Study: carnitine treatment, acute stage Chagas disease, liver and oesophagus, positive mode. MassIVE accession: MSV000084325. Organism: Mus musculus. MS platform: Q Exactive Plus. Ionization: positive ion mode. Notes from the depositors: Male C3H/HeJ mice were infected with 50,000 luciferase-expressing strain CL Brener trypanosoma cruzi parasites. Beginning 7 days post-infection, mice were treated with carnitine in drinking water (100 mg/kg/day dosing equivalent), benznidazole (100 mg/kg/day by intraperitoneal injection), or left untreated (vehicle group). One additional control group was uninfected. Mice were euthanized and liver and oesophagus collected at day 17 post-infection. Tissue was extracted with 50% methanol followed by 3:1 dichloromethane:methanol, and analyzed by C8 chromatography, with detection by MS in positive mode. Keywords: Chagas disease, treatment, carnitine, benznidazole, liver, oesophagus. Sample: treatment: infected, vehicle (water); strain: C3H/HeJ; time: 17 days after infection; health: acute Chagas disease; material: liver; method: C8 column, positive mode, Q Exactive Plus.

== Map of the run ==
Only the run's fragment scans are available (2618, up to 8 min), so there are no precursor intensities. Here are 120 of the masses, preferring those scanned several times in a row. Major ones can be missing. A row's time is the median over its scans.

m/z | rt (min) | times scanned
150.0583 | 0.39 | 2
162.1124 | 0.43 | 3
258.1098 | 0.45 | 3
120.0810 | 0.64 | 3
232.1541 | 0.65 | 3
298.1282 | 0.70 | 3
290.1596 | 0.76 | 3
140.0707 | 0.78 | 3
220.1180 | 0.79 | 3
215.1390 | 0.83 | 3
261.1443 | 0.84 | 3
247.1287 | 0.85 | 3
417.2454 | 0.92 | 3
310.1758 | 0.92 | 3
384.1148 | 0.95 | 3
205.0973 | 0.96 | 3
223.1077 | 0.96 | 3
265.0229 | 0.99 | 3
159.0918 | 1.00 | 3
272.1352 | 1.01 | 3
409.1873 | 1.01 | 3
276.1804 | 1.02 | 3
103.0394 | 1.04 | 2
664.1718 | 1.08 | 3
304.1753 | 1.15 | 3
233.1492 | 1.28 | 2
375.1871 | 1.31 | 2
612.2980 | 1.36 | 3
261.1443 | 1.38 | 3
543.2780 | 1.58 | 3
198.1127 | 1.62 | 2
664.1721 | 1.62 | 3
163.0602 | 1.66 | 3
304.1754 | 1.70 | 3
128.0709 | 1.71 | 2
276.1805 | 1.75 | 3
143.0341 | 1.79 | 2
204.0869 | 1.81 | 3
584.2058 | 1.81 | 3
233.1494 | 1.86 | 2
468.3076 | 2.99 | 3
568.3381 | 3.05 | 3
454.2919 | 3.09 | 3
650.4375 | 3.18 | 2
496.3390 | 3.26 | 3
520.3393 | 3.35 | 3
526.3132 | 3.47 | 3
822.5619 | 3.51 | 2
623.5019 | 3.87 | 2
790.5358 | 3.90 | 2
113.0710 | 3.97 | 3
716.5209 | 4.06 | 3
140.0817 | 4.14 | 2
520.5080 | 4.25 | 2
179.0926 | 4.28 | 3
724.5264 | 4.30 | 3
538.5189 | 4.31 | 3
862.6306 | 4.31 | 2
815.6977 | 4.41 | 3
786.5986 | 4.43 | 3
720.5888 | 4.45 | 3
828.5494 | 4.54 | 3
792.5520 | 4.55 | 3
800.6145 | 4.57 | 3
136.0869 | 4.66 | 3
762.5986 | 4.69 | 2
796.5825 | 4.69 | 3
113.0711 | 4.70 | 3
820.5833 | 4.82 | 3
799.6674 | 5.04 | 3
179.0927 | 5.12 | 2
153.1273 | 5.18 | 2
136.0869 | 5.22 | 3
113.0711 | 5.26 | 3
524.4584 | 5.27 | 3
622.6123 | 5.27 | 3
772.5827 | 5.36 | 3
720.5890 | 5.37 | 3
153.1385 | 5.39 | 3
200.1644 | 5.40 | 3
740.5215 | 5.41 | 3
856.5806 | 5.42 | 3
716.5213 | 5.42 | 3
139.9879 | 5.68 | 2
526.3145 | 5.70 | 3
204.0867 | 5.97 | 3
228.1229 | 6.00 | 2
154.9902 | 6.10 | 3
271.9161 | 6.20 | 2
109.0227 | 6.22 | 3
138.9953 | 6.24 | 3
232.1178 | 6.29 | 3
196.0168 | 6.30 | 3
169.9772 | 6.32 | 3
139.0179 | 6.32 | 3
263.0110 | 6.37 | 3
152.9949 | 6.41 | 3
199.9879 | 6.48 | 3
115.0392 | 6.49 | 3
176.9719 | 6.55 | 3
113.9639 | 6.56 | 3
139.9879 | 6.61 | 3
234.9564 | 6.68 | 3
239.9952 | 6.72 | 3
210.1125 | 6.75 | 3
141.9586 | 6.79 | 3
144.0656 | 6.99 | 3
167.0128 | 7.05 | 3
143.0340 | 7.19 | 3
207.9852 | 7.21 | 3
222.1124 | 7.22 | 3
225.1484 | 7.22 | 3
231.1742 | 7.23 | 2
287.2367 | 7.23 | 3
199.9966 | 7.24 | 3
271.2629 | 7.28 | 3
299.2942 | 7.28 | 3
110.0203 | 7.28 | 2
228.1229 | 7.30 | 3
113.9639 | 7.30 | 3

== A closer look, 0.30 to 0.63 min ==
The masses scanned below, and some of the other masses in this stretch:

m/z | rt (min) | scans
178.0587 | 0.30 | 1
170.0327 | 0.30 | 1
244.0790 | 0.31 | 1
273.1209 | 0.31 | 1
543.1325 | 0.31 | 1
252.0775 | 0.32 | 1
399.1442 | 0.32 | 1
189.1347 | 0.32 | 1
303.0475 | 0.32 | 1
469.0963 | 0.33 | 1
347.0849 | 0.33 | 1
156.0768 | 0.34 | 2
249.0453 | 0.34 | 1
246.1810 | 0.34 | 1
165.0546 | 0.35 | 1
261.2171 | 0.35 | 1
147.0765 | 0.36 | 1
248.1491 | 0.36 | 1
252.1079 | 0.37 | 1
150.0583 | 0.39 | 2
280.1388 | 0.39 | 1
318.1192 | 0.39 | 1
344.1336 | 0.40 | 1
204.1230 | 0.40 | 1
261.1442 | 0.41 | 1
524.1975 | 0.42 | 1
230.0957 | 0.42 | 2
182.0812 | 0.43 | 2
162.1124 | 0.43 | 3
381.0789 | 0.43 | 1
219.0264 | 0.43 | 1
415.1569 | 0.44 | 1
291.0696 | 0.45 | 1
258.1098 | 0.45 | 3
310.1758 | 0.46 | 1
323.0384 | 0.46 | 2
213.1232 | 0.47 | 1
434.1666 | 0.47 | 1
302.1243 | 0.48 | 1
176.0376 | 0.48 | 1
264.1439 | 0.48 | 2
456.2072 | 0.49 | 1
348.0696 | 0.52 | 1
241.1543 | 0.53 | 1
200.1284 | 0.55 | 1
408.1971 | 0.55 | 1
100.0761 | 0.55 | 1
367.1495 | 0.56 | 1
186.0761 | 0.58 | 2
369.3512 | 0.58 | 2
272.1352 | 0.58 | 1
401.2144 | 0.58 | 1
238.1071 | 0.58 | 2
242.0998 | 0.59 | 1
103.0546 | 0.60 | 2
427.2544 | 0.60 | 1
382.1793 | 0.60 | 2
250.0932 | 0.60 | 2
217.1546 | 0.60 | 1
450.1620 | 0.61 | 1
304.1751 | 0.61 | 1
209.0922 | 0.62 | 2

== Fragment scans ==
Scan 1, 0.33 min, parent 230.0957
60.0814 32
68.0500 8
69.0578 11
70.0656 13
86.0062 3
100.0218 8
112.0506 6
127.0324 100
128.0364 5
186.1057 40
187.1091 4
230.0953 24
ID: Neutral formula C9H15N3O2S ([M+H]+); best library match Ergothioneine, SMILES O=C([O-])C(Cc1c[nH]c(=S)[nH]1)[N+](C)(C)C. (Organic acids and derivatives > Carboxylic acids and derivatives).
Fragment ions: 60.0814 C3H10N+ protonated trimethylamine; 68.0500 C4H6N+; 86.0062 C3H4NS+; 100.0218 C4H6NS+; 127.0324 C5H7N2S+; 186.1057 C8H16N3S+ (loss of CO2); 230.0953 C9H16N3O2S+ precursor

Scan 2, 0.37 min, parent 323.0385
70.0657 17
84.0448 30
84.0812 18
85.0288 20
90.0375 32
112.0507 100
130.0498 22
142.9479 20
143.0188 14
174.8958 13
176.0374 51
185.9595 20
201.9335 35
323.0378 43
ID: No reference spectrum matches. No confident formula. By mass alone: 130.0498 C5H8NO3+, 112.0507 C4H6N3O+, 85.0288 C4H5O2+, 84.0812 C5H10N+, 84.0448 C4H6NO+, 70.0657 C4H8N+.

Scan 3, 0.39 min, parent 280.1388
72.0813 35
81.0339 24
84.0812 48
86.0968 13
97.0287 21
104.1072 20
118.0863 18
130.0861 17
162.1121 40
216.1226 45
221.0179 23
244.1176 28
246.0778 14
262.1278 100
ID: C11H22NO7+; most likely C11H21NO7 as [M+H]+. No structure assigned.
Fragment ions: 72.0813 C4H10N+; 81.0339 C5H5O+; 84.0812 C5H10N+; 86.0968 C5H12N+; 97.0287 C5H5O2+; 104.1072 C5H14NO+; 118.0863 C5H12NO2+; 130.0861 C6H12NO2+; 162.1121 C7H16NO3+; 216.1226 C10H18NO4+ (loss of CH2O2 + H2O); 244.1176 C11H18NO5+ (loss of 2 H2O); 262.1278 C11H20NO6+ (loss of H2O)
Structure candidates for C11H21NO7 [M+H]+, most likely first: N-(1-Deoxy-1-fructosyl)valine, CC(C)C(NCC1(O)OC(CO)C(O)C1O)C(=O)O: 0.07; CC(C)C(N)C(=O)OCC(=O)C(O)C(O)C(O)CO: 0.07; N-(1-deoxy-fructopyranos-1-yl)-valine betaine, CC(C)C(NCC1(O)OCC(O)C(O)C1O)C(=O)O: 0.07; CC(C)C(NCC(=O)C(O)C(O)C(O)CO)C(=O)O: 0.06; CC(C)C(N)C(=O)OCC1(O)OC(CO)C(O)C1O: 0.03; none of these: 0.70

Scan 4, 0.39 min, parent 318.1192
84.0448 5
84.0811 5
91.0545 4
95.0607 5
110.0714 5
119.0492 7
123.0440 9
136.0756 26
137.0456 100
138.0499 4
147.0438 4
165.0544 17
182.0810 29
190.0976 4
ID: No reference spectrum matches. Candidate ion formulas, none certain: C14H16N5O4+, score 0.30. By mass alone: 110.0714 C5H8N3+, 95.0607 C5H7N2+, 84.0448 C4H6NO+.

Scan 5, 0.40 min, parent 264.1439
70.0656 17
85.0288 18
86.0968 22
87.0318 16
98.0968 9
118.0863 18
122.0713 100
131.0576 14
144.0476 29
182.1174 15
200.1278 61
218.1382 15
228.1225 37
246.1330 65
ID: C11H22NO6+; most likely C11H21NO6 as [M+H]+. No structure assigned. Likely class: Carboxylic acids and derivatives.
Fragment ions: 70.0656 C4H8N+; 85.0288 C4H5O2+; 86.0968 C5H12N+; 98.0968 C6H12N+; 118.0863 C5H12NO2+; 182.1174 C10H16NO2+; 200.1278 C10H18NO3+ (loss of CH2O2 + H2O); 218.1382 C10H20NO4+ (loss of CH2O2); 228.1225 C11H18NO4+ (loss of 2 H2O); 246.1330 C11H20NO5+ (loss of H2O)
Structure candidates for C11H21NO6 [M+H]+, most likely first: CC(C)CC(NCC(=O)C(O)C(O)CO)C(=O)O: 0.19; CC(C)CC(NCC1(O)OCC(O)C1O)C(=O)O (in silico): 0.06; none of these: 0.75

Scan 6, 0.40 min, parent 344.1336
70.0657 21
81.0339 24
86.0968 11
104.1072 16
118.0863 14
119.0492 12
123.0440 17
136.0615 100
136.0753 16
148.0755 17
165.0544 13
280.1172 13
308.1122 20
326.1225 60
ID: Best formula C15H21NO8 as [M+H]+; not identified further.
Fragment ions: 70.0657 C4H8N+; 81.0339 C5H5O+; 86.0968 C5H12N+; 104.1072 C5H14NO+; 118.0863 C5H12NO2+; 119.0492 C8H7O+; 123.0440 C7H7O2+; 136.0615 C4H10NO4+; 136.0753 C8H10NO+; 148.0755 C9H10NO+; 165.0544 C9H9O3+; 280.1172 C14H18NO5+ (loss of CH2O2 + H2O); 308.1122 C15H18NO6+ (loss of 2 H2O); 326.1225 C15H20NO7+ (loss of H2O)

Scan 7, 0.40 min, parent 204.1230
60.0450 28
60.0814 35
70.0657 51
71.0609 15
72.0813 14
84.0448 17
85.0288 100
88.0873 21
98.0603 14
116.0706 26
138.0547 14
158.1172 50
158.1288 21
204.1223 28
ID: Ion formula C9H18NO4+; adduct and structure open.
Fragment ions: 60.0450 C2H6NO+; 60.0814 C3H10N+; 70.0657 C4H8N+; 72.0813 C4H10N+; 84.0448 C4H6NO+; 85.0288 C4H5O2+; 98.0603 C5H8NO+; 116.0706 C5H10NO2+ (loss of C4H8O2); 138.0547 C7H8NO2+; 158.1172 C8H16NO2+ (loss of CH2O2); 204.1223 C9H18NO4+ precursor

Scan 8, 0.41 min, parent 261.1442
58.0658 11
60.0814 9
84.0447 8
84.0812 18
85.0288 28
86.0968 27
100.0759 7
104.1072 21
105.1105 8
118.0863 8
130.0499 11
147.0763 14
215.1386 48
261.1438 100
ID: Ion formula C11H21N2O5+; adduct and structure open. Likely class: Carboxylic acids and derivatives.
Fragment ions: 58.0658 C3H8N+; 60.0814 C3H10N+; 84.0447 C4H6NO+; 84.0812 C5H10N+; 85.0288 C4H5O2+; 86.0968 C5H12N+; 100.0759 C5H10NO+; 104.1072 C5H14NO+; 118.0863 C5H12NO2+; 130.0499 C5H8NO3+; 147.0763 C5H11N2O3+; 215.1386 C10H19N2O3+ (loss of CH2O2); 261.1438 C11H21N2O5+ precursor
Structure candidates for C11H20N2O5 [M+H]+, most likely first: gamma-Glu-Ile, CCC(C)C(NC(=O)CCC(N)C(=O)O)C(=O)O: 0.11; gamma-Glutamylleucine, CC(C)CC(NC(=O)CCC(N)C(=O)O)C(=O)O: 0.05; none of these: 0.84

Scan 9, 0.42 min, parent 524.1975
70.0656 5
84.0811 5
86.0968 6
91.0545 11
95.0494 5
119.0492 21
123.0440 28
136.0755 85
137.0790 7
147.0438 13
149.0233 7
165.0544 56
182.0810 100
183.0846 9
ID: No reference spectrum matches. No confident formula. By mass alone: 95.0494 C6H7O+, 91.0545 C7H7+, 86.0968 C5H12N+, 84.0811 C5H10N+, 70.0656 C4H8N+.

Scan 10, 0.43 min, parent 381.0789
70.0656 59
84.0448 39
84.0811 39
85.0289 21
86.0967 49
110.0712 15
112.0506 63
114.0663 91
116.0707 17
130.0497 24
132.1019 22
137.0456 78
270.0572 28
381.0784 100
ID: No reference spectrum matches. No confident formula. By mass alone: 130.0497 C5H8NO3+, 116.0707 C5H10NO2+, 114.0663 C4H8N3O+, 112.0506 C4H6N3O+, 110.0712 C5H8N3+, 86.0967 C5H12N+, 85.0289 C4H5O2+, 84.0811 C5H10N+, 84.0448 C4H6NO+, 70.0656 C4H8N+.

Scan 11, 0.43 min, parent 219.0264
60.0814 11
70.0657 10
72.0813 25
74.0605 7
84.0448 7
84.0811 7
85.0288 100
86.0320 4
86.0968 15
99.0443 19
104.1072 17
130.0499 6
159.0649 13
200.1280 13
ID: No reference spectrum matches. No confident formula. By mass alone: 130.0499 C5H8NO3+, 85.0288 C4H5O2+, 84.0448 C4H6NO+, 74.0605 C3H8NO+, 70.0657 C4H8N+.

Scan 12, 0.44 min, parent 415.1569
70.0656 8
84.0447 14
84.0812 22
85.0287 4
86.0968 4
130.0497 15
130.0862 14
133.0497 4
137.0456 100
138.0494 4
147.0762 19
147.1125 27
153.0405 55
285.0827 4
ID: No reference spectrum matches. Candidate ion formulas, none certain: C15H23N6O8+, score 0.18. By mass alone: 147.1125 C6H15N2O2+, 147.0762 C5H11N2O3+, 130.0497 C5H8NO3+, 84.0812 C5H10N+, 84.0447 C4H6NO+, 70.0656 C4H8N+.

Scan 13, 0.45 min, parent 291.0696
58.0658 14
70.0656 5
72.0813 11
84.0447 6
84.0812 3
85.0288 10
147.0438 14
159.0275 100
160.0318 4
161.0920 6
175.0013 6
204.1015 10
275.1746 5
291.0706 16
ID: Tentatively Inosine, O=c1nc[nH]c2c1ncn2C1OC(CO)C(O)C1O (C10H12N4O5, [M+Na]+). Likely class: Purine nucleosides.
Fragment ions: 58.0658 C3H8N+; 70.0656 C4H8N+; 72.0813 C4H10N+; 84.0447 C4H6NO+; 85.0288 C4H5O2+; 159.0275 C5H4N4NaO+; 175.0013 C7H4NaO4+; 291.0706 C10H12N4NaO5+ precursor
Structure candidates for C10H12N4O5 [M+Na]+, most likely first: Inosine, O=c1nc[nH]c2c1ncn2C1OC(CO)C(O)C1O: 0.52; O=C1N=CN=C2C1C=NN2C1OC(CO)C(O)C1O: 0.03; none of these: 0.45

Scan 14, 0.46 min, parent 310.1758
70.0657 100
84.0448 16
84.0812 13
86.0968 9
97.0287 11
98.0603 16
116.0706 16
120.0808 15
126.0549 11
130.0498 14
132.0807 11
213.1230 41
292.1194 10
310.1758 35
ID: Tentatively Pro-Pro-Pro, O=C(O)C1CCCN1C(=O)C1CCCN1C(=O)C1CCCN1 or a related isomer (C15H23N3O4, [M+H]+).
Fragment ions: 70.0657 C4H8N+; 84.0448 C4H6NO+; 84.0812 C5H10N+; 86.0968 C5H12N+; 97.0287 C5H5O2+; 98.0603 C5H8NO+; 116.0706 C5H10NO2+; 120.0808 C8H10N+; 126.0549 C6H8NO2+; 130.0498 C5H8NO3+; 132.0807 C9H10N+; 213.1230 C10H17N2O3+ (loss of C5H7NO); 310.1758 C15H24N3O4+ precursor

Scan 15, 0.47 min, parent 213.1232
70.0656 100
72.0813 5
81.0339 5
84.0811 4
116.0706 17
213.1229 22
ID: Ion formula C10H17N2O3+; adduct and structure open. Likely class: Carboxylic acids and derivatives.
Fragment ions: 70.0656 C4H8N+; 72.0813 C4H10N+; 81.0339 C5H5O+; 116.0706 C5H10NO2+ (loss of C5H7NO); 213.1229 C10H17N2O3+ precursor

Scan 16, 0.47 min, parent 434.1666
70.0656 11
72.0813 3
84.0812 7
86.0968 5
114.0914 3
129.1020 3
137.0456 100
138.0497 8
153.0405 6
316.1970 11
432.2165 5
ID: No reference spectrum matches. No confident formula. By mass alone: 86.0968 C5H12N+, 84.0812 C5H10N+, 70.0656 C4H8N+.

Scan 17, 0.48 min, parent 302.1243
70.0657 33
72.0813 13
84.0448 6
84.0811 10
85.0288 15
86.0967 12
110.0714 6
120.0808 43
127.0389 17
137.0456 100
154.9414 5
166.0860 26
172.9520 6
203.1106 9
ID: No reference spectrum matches. Candidate ion formulas, none certain: C14H24NO2S2+, score 0.28; C13H20NO7+, score 0.13. By mass alone: 120.0808 C8H10N+, 86.0967 C5H12N+, 85.0288 C4H5O2+, 84.0811 C5H10N+, 84.0448 C4H6NO+, 72.0813 C4H10N+, 70.0657 C4H8N+.

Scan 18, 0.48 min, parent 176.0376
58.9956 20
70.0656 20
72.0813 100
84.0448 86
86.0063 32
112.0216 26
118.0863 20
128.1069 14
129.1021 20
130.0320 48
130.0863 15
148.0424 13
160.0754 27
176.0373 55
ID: Ion formula C6H10NO3S+; adduct and structure open. Likely class: Carboxylic acids and derivatives. A better scan would help confirm this.
Fragment ions: 58.9956 C2H3S+; 70.0656 C4H8N+; 72.0813 C4H10N+; 84.0448 C4H6NO+ (loss of C2H4O2S); 86.0063 C3H4NS+ (loss of C3H6O3); 112.0216 C5H6NS+ (loss of CH2O2 + H2O); 130.0320 C5H8NOS+ (loss of CH2O2); 148.0424 C5H10NO2S+ (loss of CO); 176.0373 C6H10NO3S+ precursor

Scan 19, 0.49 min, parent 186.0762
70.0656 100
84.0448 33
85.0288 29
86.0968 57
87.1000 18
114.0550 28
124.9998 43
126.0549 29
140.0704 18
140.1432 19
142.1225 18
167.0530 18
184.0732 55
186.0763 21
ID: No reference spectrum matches. No confident formula. Precursor loses CH2O2 to 140.0704, C2H4O2 to 126.0549. By mass alone: 114.0550 C5H8NO2+, 85.0288 C4H5O2+, 84.0448 C4H6NO+, 70.0656 C4H8N+.

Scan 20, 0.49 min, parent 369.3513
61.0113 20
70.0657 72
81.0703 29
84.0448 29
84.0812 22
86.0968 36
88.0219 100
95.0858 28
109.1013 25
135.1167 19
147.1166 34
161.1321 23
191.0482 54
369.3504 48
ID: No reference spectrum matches. No confident formula. By mass alone: 161.1321 C12H17+, 147.1166 C11H15+, 135.1167 C10H15+, 109.1013 C8H13+, 95.0858 C7H11+, 86.0968 C5H12N+, 84.0812 C5H10N+, 84.0448 C4H6NO+, 81.0703 C6H9+, 70.0657 C4H8N+.

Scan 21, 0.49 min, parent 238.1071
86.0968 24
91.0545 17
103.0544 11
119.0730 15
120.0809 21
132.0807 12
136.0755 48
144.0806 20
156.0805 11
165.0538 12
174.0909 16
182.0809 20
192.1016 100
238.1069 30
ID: C12H16NO4+; most likely C12H15NO4 as [M+H]+. No structure assigned. Likely class: Carboxylic acids and derivatives.
Fragment ions: 86.0968 C5H12N+; 91.0545 C7H7+; 103.0544 C8H7+; 119.0730 C8H9N+•; 120.0809 C8H10N+; 132.0807 C9H10N+; 136.0755 C8H10NO+; 144.0806 C10H10N+ (loss of C2H6O4); 156.0805 C11H10N+; 174.0909 C11H12NO+ (loss of CH2O2 + H2O); 182.0809 C9H12NO3+ (loss of C3H4O); 192.1016 C11H14NO2+ (loss of CH2O2); 238.1069 C12H16NO4+ precursor
Structure candidates for C12H15NO4 [M+H]+, most likely first: O=CC(CO)NC(Cc1ccccc1)C(=O)O (in silico): 0.12; none of these: 0.88

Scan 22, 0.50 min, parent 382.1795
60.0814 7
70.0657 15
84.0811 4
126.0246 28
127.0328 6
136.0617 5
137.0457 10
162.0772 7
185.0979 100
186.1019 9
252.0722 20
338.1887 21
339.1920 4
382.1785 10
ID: Likely metal adduct ion.

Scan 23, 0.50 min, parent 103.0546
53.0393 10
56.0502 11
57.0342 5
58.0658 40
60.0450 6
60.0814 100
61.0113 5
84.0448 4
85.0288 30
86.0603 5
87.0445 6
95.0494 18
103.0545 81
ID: Ion formula probably C8H7+. The call may need more than this one scan. Much of the strong signal is not assigned to this ion.

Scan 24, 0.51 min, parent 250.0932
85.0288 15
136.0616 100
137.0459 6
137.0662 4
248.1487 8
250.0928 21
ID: C10H12N5O3+; most likely C10H11N5O3 as [M+H]+. No structure assigned. A better scan would help confirm this.
Fragment ions: 85.0288 C4H5O2+; 136.0616 C5H6N5+; 137.0459 C5H5N4O+; 250.0928 C10H12N5O3+ precursor

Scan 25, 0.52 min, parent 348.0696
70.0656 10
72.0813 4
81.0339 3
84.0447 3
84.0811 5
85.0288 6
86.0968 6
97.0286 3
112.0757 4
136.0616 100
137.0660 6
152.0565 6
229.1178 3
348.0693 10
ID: [M+H]+ of C10H14N5O7P; probably 3'-AMP, Nc1ncnc2c1ncn2C1OC(CO)C(OP(=O)(O)O)C1O or a near isomer. Likely class: Purine nucleotides.
Fragment ions: 70.0656 C4H8N+; 84.0811 C5H10N+; 85.0288 C4H5O2+; 86.0968 C5H12N+; 348.0693 C10H15N5O7P+ precursor
Structure candidates for C10H14N5O7P [M+H]+, most likely first: 3'-AMP, Nc1ncnc2c1ncn2C1OC(CO)C(OP(=O)(O)O)C1O: 0.42; 2'-Adenylic acid, Nc1ncnc2c1ncn2C1OC(CO)C(O)C1OP(=O)(O)O: 0.14; adenosine 5'-monophosphate, Nc1ncnc2c1ncn2C1OC(COP(=O)(O)O)C(O)C1O: 0.05; none of these: 0.39

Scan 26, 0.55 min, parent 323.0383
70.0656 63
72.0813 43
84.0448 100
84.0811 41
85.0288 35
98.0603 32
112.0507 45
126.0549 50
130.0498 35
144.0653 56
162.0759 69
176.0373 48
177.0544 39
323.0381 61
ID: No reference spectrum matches. Candidate ion formulas, none certain: C8H12N4O8P+, score 0.36. By mass alone: 144.0653 C6H10NO3+, 130.0498 C5H8NO3+, 85.0288 C4H5O2+, 84.0811 C5H10N+, 84.0448 C4H6NO+, 72.0813 C4H10N+, 70.0656 C4H8N+.

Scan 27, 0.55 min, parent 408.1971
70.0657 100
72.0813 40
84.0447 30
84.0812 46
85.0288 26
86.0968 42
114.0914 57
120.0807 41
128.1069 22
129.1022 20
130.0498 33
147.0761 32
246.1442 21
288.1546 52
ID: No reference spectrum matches. Candidate ion formulas, none certain: C16H30N3O9+, score 0.20. Precursor loses C6H10O5 to 246.1442. By mass alone: 147.0761 C5H11N2O3+, 130.0498 C5H8NO3+, 120.0807 C8H10N+, 86.0968 C5H12N+, 85.0288 C4H5O2+, 84.0812 C5H10N+, 84.0447 C4H6NO+, 72.0813 C4H10N+, 70.0657 C4H8N+.

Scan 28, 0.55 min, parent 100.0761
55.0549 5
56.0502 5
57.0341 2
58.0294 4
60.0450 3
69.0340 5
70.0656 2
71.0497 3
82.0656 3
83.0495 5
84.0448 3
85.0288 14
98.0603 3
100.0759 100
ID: Ion formula C5H10NO+; adduct and structure open.
Fragment ions: 55.0549 C4H7+ (loss of CH3NO); 56.0502 C3H6N+ (loss of C2H4O); 57.0341 C3H5O+ (loss of C2H5N); 58.0294 C2H4NO+ (loss of C3H6); 60.0450 C2H6NO+ (loss of C3H4); 69.0340 C4H5O+ (loss of CH5N); 70.0656 C4H8N+ (loss of CH2O); 71.0497 C4H7O+ (loss of CH3N); 82.0656 C5H8N+ (loss of H2O); 83.0495 C5H7O+ (loss of NH3); 84.0448 C4H6NO+ (loss of CH4); 100.0759 C5H10NO+ precursor

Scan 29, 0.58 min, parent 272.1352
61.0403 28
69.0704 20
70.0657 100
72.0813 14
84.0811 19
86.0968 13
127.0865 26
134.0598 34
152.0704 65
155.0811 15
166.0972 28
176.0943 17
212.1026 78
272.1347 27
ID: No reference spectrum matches. Candidate ion formulas, none certain: C10H18N5O4+, score 0.55. The first would be C10H17N5O4 as [M+H]+. Under C10H18N5O4+: peaks explained: 212.1026 C9H14N3O3+, 176.0943 C8H10N5+, 166.0972 C8H12N3O+, 155.0811 C7H11N2O2+, 152.0704 C8H10NO2+, 134.0598 C8H8NO+, 127.0865 C6H11N2O+, 86.0968 C5H12N+, 84.0811 C5H10N+, 72.0813 C4H10N+, 70.0657 C4H8N+, 69.0704 C5H9+.

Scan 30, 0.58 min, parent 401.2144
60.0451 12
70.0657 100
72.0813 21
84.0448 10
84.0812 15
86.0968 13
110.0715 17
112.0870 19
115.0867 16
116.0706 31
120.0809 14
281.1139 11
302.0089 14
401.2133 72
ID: C16H29N6O6+; most likely C16H28N6O6 as [M+H]+. No structure assigned.
Fragment ions: 60.0451 C2H6NO+; 70.0657 C4H8N+; 72.0813 C4H10N+; 84.0448 C4H6NO+; 84.0812 C5H10N+; 86.0968 C5H12N+; 110.0715 C5H8N3+; 112.0870 C5H10N3+; 115.0867 C5H11N2O+; 116.0706 C5H10NO2+; 120.0809 C8H10N+; 281.1139 C13H17N2O5+; 401.2133 C16H29N6O6+ precursor

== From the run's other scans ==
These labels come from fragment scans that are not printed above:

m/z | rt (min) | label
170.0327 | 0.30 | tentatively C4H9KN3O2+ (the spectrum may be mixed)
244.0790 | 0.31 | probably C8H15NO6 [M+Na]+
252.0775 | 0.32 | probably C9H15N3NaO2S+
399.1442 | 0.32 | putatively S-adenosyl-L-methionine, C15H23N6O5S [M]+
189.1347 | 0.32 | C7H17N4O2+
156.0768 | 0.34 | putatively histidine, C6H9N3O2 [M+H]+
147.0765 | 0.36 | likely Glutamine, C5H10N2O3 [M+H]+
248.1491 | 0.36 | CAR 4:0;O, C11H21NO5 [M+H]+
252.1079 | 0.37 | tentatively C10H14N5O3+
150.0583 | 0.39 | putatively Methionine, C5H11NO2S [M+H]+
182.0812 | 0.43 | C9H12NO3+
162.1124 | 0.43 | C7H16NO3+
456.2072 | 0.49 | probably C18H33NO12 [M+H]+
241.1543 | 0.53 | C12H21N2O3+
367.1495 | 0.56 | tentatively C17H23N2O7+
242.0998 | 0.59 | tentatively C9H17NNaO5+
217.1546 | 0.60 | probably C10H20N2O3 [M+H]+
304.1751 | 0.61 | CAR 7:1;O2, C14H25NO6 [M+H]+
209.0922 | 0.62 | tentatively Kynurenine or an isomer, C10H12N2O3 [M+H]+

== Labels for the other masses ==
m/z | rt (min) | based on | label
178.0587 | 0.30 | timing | probably [M+Na]+ of the molecule that gives 156.0768 (putatively histidine)
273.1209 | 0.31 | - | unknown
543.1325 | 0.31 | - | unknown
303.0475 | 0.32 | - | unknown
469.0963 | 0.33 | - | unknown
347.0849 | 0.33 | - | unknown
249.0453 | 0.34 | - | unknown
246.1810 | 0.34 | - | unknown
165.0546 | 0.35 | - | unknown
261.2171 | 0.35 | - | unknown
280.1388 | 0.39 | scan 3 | probably C11H21NO7 [M+H]+
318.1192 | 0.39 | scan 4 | unknown
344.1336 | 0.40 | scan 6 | probably C15H21NO8 [M+H]+
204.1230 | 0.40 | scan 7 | C9H18NO4+
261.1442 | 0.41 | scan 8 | C11H21N2O5+
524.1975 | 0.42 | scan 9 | unknown
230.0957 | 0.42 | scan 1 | putatively Ergothioneine, C9H15N3O2S [M+H]+
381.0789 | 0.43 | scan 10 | unknown
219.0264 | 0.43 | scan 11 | unknown
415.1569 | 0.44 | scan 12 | unknown
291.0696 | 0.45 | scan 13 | tentatively Inosine, C10H12N4O5 [M+Na]+
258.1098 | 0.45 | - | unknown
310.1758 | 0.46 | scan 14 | tentatively Pro-Pro-Pro or an isomer, C15H23N3O4 [M+H]+
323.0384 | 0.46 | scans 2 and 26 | unknown
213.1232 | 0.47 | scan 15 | C10H17N2O3+
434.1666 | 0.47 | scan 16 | unknown
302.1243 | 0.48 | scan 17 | unknown
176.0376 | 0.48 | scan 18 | probably C6H10NO3S+
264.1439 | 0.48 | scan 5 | probably C11H21NO6 [M+H]+
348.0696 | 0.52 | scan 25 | likely 3'-AMP or an isomer, C10H14N5O7P [M+H]+
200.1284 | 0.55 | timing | probably [M+H-NH3]+ of the molecule that gives 217.1546 (C10H20N2O3)
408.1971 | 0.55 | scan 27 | unknown
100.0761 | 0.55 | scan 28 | C5H10NO+
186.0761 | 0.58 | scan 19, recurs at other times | unknown (perhaps background, or a peak's tail)
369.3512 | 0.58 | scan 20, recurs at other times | unknown (perhaps background, or a peak's tail)
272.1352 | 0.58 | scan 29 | unknown
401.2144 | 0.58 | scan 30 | probably C16H28N6O6 [M+H]+
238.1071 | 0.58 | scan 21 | probably C12H15NO4 [M+H]+
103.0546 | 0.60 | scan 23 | tentatively C8H7+ (the spectrum may be mixed)
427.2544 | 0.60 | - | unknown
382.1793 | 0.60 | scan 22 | probably a metal adduct ion
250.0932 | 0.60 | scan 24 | probably C10H11N5O3 [M+H]+
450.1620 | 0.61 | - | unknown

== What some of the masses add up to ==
- At 0.34 min, 2 masses probably come from one molecule, putatively histidine (C6H9N3O2): 156.0768 [M+H]+ and 178.0587 [M+Na]+.
- At 0.60 min, 2 masses probably come from one molecule, C10H20N2O3: 217.1546 [M+H]+ and 200.1284 [M+H-NH3]+.